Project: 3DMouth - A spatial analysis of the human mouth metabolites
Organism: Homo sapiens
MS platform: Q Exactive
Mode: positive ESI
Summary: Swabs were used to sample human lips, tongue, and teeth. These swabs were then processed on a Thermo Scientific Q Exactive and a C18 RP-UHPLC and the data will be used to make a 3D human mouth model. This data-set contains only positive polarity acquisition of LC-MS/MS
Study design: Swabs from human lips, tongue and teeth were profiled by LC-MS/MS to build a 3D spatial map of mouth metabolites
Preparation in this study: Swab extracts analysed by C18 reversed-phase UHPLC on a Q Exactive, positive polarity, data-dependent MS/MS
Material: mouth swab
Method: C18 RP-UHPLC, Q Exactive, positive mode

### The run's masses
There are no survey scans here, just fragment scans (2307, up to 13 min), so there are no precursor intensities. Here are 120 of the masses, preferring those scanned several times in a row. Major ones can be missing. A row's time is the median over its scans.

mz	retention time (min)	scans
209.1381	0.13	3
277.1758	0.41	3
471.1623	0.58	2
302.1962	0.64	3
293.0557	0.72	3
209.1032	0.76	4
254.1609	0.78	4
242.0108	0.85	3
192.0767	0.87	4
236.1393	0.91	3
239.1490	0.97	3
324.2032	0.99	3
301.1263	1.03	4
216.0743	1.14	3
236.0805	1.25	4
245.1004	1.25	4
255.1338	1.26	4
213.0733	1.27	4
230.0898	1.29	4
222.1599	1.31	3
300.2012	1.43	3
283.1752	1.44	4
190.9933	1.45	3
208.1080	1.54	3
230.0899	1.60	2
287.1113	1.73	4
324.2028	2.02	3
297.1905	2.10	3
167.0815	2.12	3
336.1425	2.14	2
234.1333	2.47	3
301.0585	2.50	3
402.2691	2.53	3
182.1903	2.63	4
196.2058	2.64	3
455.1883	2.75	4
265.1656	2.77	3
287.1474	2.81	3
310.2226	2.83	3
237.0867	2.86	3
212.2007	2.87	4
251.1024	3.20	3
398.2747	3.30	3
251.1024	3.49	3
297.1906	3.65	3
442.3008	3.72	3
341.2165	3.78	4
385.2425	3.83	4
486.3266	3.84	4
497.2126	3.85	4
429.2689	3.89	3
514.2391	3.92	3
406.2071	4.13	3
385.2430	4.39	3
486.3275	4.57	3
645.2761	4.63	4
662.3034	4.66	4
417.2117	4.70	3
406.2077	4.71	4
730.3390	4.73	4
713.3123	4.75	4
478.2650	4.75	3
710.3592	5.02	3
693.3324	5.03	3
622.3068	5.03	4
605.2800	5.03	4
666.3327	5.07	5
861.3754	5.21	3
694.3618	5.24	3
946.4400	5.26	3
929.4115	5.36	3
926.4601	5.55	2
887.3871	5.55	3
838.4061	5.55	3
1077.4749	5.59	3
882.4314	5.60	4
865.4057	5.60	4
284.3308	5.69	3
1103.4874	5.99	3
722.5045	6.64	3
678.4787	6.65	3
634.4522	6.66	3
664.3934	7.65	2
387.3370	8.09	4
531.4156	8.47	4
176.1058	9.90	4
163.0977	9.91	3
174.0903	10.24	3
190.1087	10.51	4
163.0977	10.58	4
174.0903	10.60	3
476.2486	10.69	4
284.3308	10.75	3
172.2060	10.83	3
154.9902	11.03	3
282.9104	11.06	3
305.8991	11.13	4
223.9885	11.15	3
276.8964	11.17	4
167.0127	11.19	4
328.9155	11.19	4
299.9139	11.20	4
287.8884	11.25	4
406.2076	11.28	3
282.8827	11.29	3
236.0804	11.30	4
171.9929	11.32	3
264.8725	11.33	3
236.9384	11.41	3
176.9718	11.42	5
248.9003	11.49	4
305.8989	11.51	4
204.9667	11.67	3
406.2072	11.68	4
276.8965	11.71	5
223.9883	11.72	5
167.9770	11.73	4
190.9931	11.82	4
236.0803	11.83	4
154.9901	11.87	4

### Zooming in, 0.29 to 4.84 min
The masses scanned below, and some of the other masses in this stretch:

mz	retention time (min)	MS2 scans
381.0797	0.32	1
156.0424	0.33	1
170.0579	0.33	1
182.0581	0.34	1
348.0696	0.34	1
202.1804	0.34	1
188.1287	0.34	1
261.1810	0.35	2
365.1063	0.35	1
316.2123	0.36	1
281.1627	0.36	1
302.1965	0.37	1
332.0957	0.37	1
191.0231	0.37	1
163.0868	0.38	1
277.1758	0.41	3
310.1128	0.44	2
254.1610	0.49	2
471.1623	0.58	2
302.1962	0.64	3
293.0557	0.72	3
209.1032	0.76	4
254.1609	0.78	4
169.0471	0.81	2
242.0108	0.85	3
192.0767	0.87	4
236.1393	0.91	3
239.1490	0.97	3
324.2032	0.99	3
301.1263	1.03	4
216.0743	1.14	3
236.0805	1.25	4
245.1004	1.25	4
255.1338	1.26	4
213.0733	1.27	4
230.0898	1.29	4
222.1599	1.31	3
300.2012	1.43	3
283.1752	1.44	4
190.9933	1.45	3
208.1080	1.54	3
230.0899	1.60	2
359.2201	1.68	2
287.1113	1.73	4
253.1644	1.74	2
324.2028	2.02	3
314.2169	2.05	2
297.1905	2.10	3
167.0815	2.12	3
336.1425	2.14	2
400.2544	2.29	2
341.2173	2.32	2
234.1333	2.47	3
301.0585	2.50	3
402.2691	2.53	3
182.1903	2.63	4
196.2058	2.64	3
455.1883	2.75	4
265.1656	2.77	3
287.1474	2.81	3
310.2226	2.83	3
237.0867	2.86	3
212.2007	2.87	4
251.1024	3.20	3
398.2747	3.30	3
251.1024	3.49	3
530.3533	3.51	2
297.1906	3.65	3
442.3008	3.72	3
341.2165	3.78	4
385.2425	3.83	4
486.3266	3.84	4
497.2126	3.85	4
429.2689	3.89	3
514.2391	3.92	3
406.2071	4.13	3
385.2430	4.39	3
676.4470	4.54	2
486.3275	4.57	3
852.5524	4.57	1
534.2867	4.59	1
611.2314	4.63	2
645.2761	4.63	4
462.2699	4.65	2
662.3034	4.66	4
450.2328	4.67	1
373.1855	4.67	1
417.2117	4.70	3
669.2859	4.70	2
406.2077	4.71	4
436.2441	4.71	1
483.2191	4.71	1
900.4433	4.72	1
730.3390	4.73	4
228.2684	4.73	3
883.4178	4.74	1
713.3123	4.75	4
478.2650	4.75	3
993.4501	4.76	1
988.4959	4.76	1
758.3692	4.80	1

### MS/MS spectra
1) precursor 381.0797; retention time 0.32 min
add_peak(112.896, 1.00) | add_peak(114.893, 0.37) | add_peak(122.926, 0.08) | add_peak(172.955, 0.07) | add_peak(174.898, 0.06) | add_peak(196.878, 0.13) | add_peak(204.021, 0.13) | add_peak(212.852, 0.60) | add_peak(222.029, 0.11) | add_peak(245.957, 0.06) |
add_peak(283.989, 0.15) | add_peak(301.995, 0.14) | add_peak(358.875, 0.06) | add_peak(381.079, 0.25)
Likely inorganic or metal-containing ion.

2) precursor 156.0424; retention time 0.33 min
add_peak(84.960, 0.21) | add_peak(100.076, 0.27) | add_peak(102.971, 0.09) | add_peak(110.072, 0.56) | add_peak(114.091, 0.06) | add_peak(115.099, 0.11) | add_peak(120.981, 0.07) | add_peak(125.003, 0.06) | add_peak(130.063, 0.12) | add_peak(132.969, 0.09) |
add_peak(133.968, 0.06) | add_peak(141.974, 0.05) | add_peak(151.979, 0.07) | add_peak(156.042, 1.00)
No confident match or formula.

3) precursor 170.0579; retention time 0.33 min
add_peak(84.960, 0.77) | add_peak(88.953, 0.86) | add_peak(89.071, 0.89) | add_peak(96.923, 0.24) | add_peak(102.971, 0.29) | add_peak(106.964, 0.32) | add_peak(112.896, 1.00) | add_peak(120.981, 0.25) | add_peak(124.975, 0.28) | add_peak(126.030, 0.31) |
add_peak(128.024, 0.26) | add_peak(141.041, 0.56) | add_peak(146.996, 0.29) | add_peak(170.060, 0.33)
Best ion formula, uncertain: C9H9NNaO+. This ion alone may not settle the call. Some main peaks are unassigned, so the spectrum may be mixed.

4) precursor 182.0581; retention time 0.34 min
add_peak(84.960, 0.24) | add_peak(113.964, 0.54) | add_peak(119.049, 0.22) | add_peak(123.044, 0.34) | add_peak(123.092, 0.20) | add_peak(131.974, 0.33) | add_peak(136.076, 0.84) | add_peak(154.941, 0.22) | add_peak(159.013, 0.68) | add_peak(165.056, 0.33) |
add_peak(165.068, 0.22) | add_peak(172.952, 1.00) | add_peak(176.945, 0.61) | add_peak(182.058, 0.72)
Best ion formula, uncertain: C10H9NNaO+. This ion alone may not settle the call. Some main peaks are unassigned, so the spectrum may be mixed.

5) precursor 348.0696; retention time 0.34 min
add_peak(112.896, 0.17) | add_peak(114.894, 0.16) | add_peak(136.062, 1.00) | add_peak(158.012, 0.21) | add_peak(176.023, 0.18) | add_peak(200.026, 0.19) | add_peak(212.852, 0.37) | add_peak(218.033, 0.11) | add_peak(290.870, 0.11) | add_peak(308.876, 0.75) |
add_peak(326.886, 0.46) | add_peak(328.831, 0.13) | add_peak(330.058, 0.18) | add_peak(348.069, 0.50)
Losses from the precursor: H2O to 330.058. The ion is C10H15N5O7P+. This scan alone may not settle the call.

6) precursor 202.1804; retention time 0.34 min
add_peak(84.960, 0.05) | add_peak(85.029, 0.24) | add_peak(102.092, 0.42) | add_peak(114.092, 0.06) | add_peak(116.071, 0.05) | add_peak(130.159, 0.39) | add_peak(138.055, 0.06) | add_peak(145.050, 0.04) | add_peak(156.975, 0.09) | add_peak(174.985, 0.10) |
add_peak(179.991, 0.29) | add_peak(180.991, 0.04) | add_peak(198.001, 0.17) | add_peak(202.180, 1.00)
Fragments: 130.159 C8H20N+, 114.092 C6H12NO+, 102.092 C5H12NO+, 85.029 C4H5O2+. Tentatively 4-Hydroxy-1-(2-hydroxyethyl)-2,2,6,6-tetramethylpiperidine, CC1(C)CC(O)CC(C)(C)N1CCO or a related isomer (C11H23NO2, [M+H]+).
Structure candidates for C11H23NO2 [M+H]+, most likely first: 4-Hydroxy-1-(2-hydroxyethyl)-2,2,6,6-tetramethylpiperidine, CC1(C)CC(O)CC(C)(C)N1CCO (27%); not listed (73%)

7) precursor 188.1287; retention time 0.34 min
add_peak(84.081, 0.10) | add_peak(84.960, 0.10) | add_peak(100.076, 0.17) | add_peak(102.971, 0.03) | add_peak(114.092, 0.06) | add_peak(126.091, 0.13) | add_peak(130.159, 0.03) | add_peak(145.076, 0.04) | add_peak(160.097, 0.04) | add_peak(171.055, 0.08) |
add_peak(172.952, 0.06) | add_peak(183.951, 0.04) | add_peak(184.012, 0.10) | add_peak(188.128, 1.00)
Losses from the precursor: C2H4 to 160.097. Peaks explained: 126.091 C7H12NO+, 114.092 C6H12NO+, 100.076 C5H10NO+, 84.081 C5H10N+. Best ion formula, uncertain: C9H18NO3+.

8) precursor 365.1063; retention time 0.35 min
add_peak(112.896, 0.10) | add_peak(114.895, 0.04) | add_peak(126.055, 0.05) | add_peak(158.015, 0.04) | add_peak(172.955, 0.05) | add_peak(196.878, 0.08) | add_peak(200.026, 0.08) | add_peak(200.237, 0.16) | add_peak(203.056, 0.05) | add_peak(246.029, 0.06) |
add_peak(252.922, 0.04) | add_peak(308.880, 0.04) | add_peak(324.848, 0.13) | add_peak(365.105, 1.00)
Losses from the precursor: C6H10O5 to 203.056. Best ion formula, uncertain: C12H22NaO11+. This scan alone may not settle the call.

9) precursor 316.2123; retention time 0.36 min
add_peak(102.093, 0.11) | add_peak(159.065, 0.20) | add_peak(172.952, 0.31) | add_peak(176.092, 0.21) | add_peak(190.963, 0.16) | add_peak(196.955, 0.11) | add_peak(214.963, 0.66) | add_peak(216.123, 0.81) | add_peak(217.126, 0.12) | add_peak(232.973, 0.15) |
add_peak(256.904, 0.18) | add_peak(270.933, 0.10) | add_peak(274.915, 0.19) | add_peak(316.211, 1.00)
Fragment formulas: 216.123 C10H18NO4+, 176.092 C7H14NO4+, 159.065 C7H11O4+, 102.093 C5H12NO+. Best ion formula, uncertain: C16H30NO5+.

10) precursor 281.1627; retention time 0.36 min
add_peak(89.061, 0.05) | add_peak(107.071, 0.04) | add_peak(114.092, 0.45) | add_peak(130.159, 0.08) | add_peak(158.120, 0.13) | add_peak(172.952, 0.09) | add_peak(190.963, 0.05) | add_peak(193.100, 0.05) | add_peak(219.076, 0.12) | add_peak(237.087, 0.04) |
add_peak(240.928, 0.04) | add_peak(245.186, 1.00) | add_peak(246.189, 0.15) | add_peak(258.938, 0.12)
Losses from the precursor: HCl to 245.186. Small ions: 158.120 C8H16NO2+, 130.159 C8H20N+.

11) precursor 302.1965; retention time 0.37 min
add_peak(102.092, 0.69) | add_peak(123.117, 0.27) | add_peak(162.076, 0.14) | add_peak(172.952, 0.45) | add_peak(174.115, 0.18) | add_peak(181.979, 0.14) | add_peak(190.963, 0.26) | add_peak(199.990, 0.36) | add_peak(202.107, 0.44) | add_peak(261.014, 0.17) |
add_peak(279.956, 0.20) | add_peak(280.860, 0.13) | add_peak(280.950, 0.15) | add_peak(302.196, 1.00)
Fragment formulas: 202.107 C9H16NO4+, 162.076 C6H12NO4+, 123.117 C9H15+, 102.092 C5H12NO+. Best ion formula, uncertain: C15H28NO5+.

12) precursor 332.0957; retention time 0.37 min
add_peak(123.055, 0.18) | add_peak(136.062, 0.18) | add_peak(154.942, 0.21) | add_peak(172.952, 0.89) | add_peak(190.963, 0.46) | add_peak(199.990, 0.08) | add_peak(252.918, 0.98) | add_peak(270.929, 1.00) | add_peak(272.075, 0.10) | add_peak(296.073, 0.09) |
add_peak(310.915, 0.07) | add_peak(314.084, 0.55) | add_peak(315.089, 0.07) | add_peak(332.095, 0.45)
Losses from the precursor: H2O to 314.084, C2H4O2 to 272.075. Peaks explained: 314.084 C11H17NNaO8+, 136.062 C4H10NO4+. The ion is C11H19NNaO9+. Some main peaks are unassigned, so the spectrum may be mixed.

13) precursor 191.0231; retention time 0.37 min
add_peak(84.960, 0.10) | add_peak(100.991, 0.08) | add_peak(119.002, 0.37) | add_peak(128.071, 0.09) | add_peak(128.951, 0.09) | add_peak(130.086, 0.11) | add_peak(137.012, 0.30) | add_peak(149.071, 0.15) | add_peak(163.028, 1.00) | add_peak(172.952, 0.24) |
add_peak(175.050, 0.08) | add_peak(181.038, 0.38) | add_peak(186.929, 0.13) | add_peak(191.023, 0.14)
Probably not a sample metabolite as such: calcium adduct ion, CaC5H11O5+.

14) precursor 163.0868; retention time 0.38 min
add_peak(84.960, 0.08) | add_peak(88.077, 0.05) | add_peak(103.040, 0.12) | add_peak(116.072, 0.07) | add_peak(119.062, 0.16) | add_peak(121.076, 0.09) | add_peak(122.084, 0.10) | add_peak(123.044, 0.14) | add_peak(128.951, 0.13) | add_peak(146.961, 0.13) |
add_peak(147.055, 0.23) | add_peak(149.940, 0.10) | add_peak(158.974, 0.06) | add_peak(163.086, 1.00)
Losses from the precursor: C2H2O to 121.076. Assigned product ions: 147.055 C8H7N2O+, 121.076 C7H9N2+, 119.062 C7H7N2+. Best ion formula, uncertain: C9H11N2O+.

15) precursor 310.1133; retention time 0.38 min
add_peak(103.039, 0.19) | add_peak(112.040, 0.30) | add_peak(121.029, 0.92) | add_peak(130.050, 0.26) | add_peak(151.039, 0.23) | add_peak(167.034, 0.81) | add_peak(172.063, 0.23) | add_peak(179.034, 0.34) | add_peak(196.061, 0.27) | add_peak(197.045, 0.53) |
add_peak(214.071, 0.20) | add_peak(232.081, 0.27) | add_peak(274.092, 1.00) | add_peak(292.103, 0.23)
Losses: H4O2 (two waters) to 274.092. C11H19NO9, seen as [M+H]+. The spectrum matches N-acetylneuraminate, CC(O)=NC1C(O)CC(O)(C(=O)O)OC1C(O)C(O)CO (MSI level 2). Ambiguous: Aceneuramic acid (CC(=O)NC(C(O)CC(=O)C(=O)O)C(O)C(O)C(O)CO) fits too.

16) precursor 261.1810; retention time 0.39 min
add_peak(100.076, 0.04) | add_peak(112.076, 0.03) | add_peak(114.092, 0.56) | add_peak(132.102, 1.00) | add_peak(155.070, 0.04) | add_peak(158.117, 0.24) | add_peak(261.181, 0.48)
Peaks explained: 132.102 C6H14NO2+, 114.092 C6H12NO+. Best ion formula, uncertain: C12H25N2O4+.

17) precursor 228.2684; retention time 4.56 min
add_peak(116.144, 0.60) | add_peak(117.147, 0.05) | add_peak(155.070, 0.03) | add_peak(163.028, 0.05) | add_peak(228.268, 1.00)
The ion is C15H34N+. This scan alone may not settle the call.

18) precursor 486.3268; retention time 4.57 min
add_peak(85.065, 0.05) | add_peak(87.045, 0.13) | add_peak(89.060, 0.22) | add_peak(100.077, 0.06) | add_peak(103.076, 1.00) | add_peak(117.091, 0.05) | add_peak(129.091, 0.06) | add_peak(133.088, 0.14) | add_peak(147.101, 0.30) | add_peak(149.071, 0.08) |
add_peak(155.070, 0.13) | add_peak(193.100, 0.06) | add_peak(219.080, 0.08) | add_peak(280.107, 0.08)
Tentatively C=CCOCCOCCOCCOCCOCCOCCOCCOCCOCCOC (C22H44O10, [M+NH4]+). This scan alone may not settle the call.
Structure candidates for C22H44O10 [M+NH4]+, most likely first: C=CCOCCOCCOCCOCCOCCOCCOCCOCCOCCOC (56%); not listed (44%)

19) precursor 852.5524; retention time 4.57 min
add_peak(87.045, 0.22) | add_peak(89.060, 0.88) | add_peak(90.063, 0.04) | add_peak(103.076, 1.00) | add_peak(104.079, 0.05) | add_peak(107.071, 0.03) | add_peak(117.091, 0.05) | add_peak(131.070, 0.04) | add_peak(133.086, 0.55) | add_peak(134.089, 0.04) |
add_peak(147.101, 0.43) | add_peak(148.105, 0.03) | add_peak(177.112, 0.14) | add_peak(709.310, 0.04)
Small ions: 89.060 C4H9O2+, 87.045 C4H7O2+. Often a marker: 89.060 (polyethylene glycol unit); isomers are possible.

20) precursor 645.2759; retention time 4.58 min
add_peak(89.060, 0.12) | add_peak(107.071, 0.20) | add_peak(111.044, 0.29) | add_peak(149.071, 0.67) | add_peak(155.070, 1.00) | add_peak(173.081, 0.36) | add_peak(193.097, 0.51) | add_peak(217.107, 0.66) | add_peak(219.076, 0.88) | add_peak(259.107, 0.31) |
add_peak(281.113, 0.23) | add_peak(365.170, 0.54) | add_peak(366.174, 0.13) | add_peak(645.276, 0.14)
Small ions: 107.071 C4H11O3+, 89.060 C4H9O2+.

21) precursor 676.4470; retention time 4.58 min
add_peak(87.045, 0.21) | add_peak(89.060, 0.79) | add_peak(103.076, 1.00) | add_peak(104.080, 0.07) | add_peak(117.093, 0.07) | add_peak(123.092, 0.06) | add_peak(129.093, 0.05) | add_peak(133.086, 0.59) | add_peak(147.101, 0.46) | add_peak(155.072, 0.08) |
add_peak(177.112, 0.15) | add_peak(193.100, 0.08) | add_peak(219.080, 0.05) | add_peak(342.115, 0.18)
Assigned product ions: 147.101 C7H15O3+, 103.076 C5H11O2+, 89.060 C4H9O2+, 87.045 C4H7O2+. Ion C31H66NO14+, likely [M+NH4]+ of C31H62O14; structure open.

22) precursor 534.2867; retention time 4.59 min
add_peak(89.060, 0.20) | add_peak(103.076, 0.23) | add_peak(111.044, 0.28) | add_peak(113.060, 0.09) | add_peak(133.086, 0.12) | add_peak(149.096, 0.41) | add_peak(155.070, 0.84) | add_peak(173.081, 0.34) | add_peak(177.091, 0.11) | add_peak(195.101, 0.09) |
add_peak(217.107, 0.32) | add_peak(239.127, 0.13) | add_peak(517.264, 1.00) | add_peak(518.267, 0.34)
Losses from the precursor: NH3 to 517.264. Small ions: 89.060 C4H9O2+. Often a marker: 89.060 (polyethylene glycol unit); isomers are possible.

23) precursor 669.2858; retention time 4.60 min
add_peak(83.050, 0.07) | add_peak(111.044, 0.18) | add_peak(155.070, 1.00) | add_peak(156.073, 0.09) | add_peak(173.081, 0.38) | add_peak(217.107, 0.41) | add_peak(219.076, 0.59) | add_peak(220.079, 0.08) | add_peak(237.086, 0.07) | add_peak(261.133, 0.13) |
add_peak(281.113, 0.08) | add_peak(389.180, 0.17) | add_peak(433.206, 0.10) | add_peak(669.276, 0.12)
No confident match or formula.

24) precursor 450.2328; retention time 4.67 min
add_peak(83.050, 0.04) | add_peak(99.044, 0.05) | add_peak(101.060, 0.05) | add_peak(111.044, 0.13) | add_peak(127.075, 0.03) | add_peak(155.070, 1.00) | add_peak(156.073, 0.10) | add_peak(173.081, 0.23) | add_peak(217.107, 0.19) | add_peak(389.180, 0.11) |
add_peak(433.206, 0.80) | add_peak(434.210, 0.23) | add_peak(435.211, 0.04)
Losses from the precursor: NH3 to 433.206. Peaks explained: 433.206 C20H33O10+, 217.107 C10H17O5+. [M+NH4]+ of C20H32O10, probably 1,4,7,14,17,20-hexaoxacyclohexacosane-8,13,21,26-tetrone, O=C1CCCCC(=O)OCCOCCOC(=O)CCCCC(=O)OCCOCCO1.
Structure candidates for C20H32O10 [M+NH4]+, most likely first: 1,4,7,14,17,20-hexaoxacyclohexacosane-8,13,21,26-tetrone, O=C1CCCCC(=O)OCCOCCOC(=O)CCCCC(=O)OCCOCCO1 (74%); not listed (26%)

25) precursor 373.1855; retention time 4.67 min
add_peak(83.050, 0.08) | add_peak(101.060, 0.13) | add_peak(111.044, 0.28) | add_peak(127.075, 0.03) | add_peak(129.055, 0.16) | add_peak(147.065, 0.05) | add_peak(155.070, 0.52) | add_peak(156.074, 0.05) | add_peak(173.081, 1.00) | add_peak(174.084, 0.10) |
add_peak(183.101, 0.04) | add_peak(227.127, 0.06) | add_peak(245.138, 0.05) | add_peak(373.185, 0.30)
Fragments: 129.055 C6H9O3+, 111.044 C6H7O2+. Ion C18H29O8+, likely [M+H]+ of C18H28O8; structure open.
Structure candidates for C18H28O8 [M+H]+, most likely first: O=C1CCCCC(=O)OCCOC(=O)CCCCC(=O)OCCCCO1 (in silico) (12%); O=C1CCCCC(=O)OCCCCOC(=O)CCC(=O)OCCCCO1 (in silico) (3%); not listed (85%)

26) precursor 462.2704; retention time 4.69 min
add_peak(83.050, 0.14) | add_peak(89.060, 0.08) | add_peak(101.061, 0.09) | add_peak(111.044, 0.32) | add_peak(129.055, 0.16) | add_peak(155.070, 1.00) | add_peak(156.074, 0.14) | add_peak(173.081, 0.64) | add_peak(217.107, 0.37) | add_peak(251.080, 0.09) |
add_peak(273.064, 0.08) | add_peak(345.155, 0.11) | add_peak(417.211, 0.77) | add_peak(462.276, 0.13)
Losses from the precursor: C2H7N to 417.211. Best ion formula, uncertain: C22H40NO9+. This spectrum alone may not be enough to confirm it.

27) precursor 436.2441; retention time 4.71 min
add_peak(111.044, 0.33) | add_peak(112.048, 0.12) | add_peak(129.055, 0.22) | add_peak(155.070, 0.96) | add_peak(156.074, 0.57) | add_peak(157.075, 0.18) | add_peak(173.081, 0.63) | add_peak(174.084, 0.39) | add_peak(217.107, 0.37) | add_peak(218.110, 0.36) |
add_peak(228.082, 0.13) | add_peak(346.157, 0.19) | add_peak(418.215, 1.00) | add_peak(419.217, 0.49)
Best ion formula, uncertain: C20H36NO9+. What was isolated is the M+2 isotope of that ion.

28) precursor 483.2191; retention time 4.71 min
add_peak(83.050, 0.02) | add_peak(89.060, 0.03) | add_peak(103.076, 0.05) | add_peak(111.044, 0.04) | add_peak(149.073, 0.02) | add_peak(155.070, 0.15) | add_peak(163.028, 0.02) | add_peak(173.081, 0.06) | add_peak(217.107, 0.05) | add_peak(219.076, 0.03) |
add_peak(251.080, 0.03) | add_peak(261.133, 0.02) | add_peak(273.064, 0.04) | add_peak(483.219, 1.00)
Ion C22H36NaO10+, likely [M+Na]+ of C22H36O10; structure open. This ion alone may not settle the call.

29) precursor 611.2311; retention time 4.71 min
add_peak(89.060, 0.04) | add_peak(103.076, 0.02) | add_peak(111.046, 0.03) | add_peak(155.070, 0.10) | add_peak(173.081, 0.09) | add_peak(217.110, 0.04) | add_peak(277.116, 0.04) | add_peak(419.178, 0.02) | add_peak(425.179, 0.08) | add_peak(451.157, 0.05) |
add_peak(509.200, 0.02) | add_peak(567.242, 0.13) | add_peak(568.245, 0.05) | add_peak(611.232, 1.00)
Losses from the precursor: CO2 to 567.242. Small ions: 111.046 C6H7O2+, 89.060 C4H9O2+. Often a marker: 89.060 (polyethylene glycol unit); isomers are possible.

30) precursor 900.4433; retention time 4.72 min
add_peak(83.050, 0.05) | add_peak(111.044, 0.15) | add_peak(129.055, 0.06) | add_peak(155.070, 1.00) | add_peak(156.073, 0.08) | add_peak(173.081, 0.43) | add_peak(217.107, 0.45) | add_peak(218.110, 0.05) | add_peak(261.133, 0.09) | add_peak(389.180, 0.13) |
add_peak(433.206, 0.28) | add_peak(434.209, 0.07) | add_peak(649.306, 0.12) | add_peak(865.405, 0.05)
Fragments: 649.306 C30H49O15+, 389.180 C18H29O9+, 261.133 C12H21O6+, 217.107 C10H17O5+, 129.055 C6H9O3+, 111.044 C6H7O2+. Ion C40H70NO21+, likely [M+NH4]+ of C40H66O21; structure open.

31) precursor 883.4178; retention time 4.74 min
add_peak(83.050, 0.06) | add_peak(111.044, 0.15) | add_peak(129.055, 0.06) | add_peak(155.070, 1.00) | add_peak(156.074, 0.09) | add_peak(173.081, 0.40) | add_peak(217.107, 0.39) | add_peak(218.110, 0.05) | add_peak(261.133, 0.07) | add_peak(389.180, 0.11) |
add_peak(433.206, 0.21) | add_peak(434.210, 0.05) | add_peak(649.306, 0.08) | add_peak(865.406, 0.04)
Comes out with scan 30, and the two masses fit one molecule, C40H66O21, as [M+NH4]+ there and [M+H]+ here. That would make the ion C40H67O21+.

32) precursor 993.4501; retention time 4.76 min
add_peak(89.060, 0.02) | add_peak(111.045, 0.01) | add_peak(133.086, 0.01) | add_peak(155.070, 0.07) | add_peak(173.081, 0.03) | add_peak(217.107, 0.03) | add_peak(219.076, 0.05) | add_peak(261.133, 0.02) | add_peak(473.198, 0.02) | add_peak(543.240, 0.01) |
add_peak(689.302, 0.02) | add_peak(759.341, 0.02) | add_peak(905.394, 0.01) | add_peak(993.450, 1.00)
Ion C44H74NaO23+, likely [M+Na]+ of C44H74O23; structure open. This ion alone may not settle the call.

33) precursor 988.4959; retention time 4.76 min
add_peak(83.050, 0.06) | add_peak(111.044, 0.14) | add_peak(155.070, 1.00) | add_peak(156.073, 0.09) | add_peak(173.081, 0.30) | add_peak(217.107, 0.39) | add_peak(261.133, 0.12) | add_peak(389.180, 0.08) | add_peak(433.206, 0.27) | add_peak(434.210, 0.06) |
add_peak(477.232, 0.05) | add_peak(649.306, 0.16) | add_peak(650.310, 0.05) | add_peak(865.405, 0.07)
Elutes with scan 32, and together they fit one molecule, C44H74O23, as [M+Na]+ there and [M+NH4]+ here. That would make the ion C44H78NO23+.

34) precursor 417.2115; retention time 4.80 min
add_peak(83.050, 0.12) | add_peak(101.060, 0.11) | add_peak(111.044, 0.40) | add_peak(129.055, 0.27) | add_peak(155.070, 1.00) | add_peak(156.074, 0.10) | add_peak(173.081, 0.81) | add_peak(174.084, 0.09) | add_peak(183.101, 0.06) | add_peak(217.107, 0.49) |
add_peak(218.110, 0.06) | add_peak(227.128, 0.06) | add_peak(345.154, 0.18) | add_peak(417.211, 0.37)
Fragment formulas: 345.154 C16H25O8+, 217.107 C10H17O5+, 129.055 C6H9O3+, 111.044 C6H7O2+. Ion C20H33O9+, likely [M+H]+ of C20H32O9; structure open.
Structure candidates for C20H32O9 [M+H]+, most likely first: O=C1CCCCC(=O)OCCOCCOC(=O)CCCCC(=O)OCCCCO1 (in silico) (12%); CC1CCOC(=O)CCCCC(=O)OCCOCCOC(=O)CCCCC(=O)O1 (in silico) (3%); not listed (85%)

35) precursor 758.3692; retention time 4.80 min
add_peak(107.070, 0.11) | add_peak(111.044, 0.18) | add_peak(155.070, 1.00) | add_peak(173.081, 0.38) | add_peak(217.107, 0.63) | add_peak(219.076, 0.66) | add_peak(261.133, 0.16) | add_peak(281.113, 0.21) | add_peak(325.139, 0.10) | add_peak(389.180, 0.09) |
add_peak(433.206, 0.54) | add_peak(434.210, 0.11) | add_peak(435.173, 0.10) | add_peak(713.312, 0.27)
Losses from the precursor: C2H7N to 713.312. Small ions: 107.070 C4H11O3+.

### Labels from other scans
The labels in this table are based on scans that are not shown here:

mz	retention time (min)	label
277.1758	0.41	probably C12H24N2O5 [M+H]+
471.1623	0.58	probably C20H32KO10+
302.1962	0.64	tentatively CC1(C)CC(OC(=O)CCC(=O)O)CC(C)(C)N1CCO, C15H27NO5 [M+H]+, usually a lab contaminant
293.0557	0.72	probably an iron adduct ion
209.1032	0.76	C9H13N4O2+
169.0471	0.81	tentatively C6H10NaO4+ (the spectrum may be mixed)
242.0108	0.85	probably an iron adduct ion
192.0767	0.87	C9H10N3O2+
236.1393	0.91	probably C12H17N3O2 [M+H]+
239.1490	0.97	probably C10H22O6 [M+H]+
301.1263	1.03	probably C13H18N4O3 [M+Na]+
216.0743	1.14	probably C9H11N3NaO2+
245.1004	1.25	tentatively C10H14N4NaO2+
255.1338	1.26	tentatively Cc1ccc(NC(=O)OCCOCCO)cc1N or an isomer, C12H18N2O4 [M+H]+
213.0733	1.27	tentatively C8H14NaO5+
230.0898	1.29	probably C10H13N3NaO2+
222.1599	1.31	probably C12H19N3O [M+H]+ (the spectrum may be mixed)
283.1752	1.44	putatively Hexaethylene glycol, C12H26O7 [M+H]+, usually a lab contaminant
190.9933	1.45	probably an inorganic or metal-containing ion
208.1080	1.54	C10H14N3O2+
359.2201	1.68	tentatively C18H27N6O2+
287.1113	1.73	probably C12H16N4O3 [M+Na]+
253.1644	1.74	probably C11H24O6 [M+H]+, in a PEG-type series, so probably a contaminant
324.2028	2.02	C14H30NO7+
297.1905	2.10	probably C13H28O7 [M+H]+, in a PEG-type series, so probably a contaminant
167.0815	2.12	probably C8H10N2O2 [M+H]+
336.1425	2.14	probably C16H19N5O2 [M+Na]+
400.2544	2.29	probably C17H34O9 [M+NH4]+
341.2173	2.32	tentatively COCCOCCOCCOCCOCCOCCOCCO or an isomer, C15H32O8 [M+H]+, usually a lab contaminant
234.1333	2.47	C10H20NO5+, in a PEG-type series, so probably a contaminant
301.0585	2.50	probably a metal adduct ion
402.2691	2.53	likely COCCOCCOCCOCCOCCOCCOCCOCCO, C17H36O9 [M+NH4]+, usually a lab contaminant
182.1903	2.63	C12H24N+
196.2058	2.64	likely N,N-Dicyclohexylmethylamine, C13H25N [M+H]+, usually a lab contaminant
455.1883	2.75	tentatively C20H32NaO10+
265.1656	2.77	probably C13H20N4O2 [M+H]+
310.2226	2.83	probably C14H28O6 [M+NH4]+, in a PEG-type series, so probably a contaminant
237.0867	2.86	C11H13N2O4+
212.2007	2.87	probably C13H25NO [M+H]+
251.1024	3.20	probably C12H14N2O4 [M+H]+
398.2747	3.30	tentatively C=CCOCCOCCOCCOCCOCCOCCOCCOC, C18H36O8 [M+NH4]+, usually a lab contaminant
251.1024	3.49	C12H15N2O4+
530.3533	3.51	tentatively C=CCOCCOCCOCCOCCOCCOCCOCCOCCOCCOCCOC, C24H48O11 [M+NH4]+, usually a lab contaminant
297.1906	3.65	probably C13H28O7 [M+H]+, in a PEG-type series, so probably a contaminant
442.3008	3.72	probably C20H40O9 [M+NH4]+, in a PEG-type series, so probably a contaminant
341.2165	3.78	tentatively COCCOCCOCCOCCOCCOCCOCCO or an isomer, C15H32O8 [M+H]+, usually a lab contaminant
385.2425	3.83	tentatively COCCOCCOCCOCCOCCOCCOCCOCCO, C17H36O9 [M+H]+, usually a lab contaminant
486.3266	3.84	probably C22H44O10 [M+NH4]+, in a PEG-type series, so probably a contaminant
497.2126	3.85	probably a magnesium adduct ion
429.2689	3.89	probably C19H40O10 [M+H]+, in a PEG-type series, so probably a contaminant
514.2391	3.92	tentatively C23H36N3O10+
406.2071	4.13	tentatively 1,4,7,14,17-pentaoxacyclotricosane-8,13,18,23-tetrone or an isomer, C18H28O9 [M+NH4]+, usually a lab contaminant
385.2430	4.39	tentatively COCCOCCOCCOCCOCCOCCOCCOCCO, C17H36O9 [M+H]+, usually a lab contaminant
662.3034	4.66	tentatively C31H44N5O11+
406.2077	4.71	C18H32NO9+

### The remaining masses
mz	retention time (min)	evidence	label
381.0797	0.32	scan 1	probably an inorganic or metal-containing ion
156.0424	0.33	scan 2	not assigned
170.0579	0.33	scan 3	tentatively C9H9NNaO+ (the spectrum may be mixed)
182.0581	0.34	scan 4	tentatively C10H9NNaO+ (the spectrum may be mixed)
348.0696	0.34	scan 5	probably C10H15N5O7P+
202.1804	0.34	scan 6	tentatively 4-Hydroxy-1-(2-hydroxyethyl)-2,2,6,6-tetramethylpiperidine or an isomer, C11H23NO2 [M+H]+, usually a lab contaminant
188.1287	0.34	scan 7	tentatively C9H18NO3+
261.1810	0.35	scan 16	tentatively C12H25N2O4+
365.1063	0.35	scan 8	tentatively C12H22NaO11+
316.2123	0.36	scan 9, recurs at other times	tentatively C16H30NO5+ (perhaps background, or a peak's tail)
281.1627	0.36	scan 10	not assigned
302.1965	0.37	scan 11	tentatively C15H28NO5+
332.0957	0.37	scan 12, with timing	probably [M+Na]+ of the molecule that gives 310.1128 (putatively N-acetylneuraminate or an isomer)
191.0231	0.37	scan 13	probably a calcium adduct ion
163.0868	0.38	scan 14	tentatively C9H11N2O+
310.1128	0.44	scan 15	putatively N-acetylneuraminate or an isomer, C11H19NO9 [M+H]+
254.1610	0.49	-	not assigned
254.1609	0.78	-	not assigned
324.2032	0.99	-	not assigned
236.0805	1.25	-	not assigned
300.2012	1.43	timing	probably [M+NH4]+ of the molecule that gives 283.1752 (putatively Hexaethylene glycol), usually a lab contaminant
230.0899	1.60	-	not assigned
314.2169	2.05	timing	probably [M+NH4]+ of the molecule that gives 297.1905 (C13H28O7), in a PEG-type series, so probably a contaminant
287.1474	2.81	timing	probably [M+Na]+ of the molecule that gives 265.1656 (C13H20N4O2)
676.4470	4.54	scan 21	probably C31H62O14 [M+NH4]+, in a PEG-type series, so probably a contaminant
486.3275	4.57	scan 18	tentatively C=CCOCCOCCOCCOCCOCCOCCOCCOCCOCCOC, C22H44O10 [M+NH4]+, usually a lab contaminant
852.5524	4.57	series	likely an ethoxylated polymer, one of a series 44.026 Da apart in neutral mass
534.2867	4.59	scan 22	not assigned
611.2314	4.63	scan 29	not assigned
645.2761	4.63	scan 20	not assigned
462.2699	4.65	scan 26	tentatively C22H40NO9+
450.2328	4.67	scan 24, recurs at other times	likely 1,4,7,14,17,20-hexaoxacyclohexacosane-8,13,21,26-tetrone, C20H32O10 [M+NH4]+, usually a lab contaminant (perhaps background, or a peak's tail)
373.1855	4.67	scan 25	probably C18H28O8 [M+H]+
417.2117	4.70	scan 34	probably C20H32O9 [M+H]+
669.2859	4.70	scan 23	not assigned
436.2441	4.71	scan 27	perhaps an isotope peak of C20H36NO9+
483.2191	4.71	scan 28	probably C22H36O10 [M+Na]+
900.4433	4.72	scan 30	probably C40H66O21 [M+NH4]+
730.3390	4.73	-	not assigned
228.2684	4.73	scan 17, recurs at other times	probably C15H34N+ (perhaps background, or a peak's tail)
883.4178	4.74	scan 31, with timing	probably [M+H]+ of the molecule that gives 900.4433 (C40H66O21)
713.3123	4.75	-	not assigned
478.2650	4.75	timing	probably [M+NH4]+ of the molecule that gives 483.2191 (C22H36O10)
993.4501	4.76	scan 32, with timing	probably [M+Na]+ of the molecule that gives 988.4959 (C44H74O23)
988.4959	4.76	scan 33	probably C44H74O23 [M+NH4]+
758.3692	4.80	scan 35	not assigned

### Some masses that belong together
- At 0.44 min, 2 masses probably come from one molecule, putatively N-acetylneuraminate or an isomer (C11H19NO9): 310.1128 [M+H]+ and 332.0957 [M+Na]+.
- At 1.44 min, 2 masses probably come from one molecule, putatively Hexaethylene glycol (C12H26O7), usually a lab contaminant: 283.1752 [M+H]+ and 300.2012 [M+NH4]+.
- At 2.10 min, 2 masses probably come from one molecule, C13H28O7, in a PEG-type series, so probably a contaminant: 297.1905 [M+H]+ and 314.2169 [M+NH4]+.
- At 2.77 min, 2 masses probably come from one molecule, C13H20N4O2: 265.1656 [M+H]+ and 287.1474 [M+Na]+.
- At 4.71 min, 2 masses probably come from one molecule, C22H36O10: 483.2191 [M+Na]+ and 478.2650 [M+NH4]+.
- At 4.72 min, 2 masses probably come from one molecule, C40H66O21: 900.4433 [M+NH4]+ and 883.4178 [M+H]+.
- At 4.76 min, 2 masses probably come from one molecule, C44H74O23: 988.4959 [M+NH4]+ and 993.4501 [M+Na]+.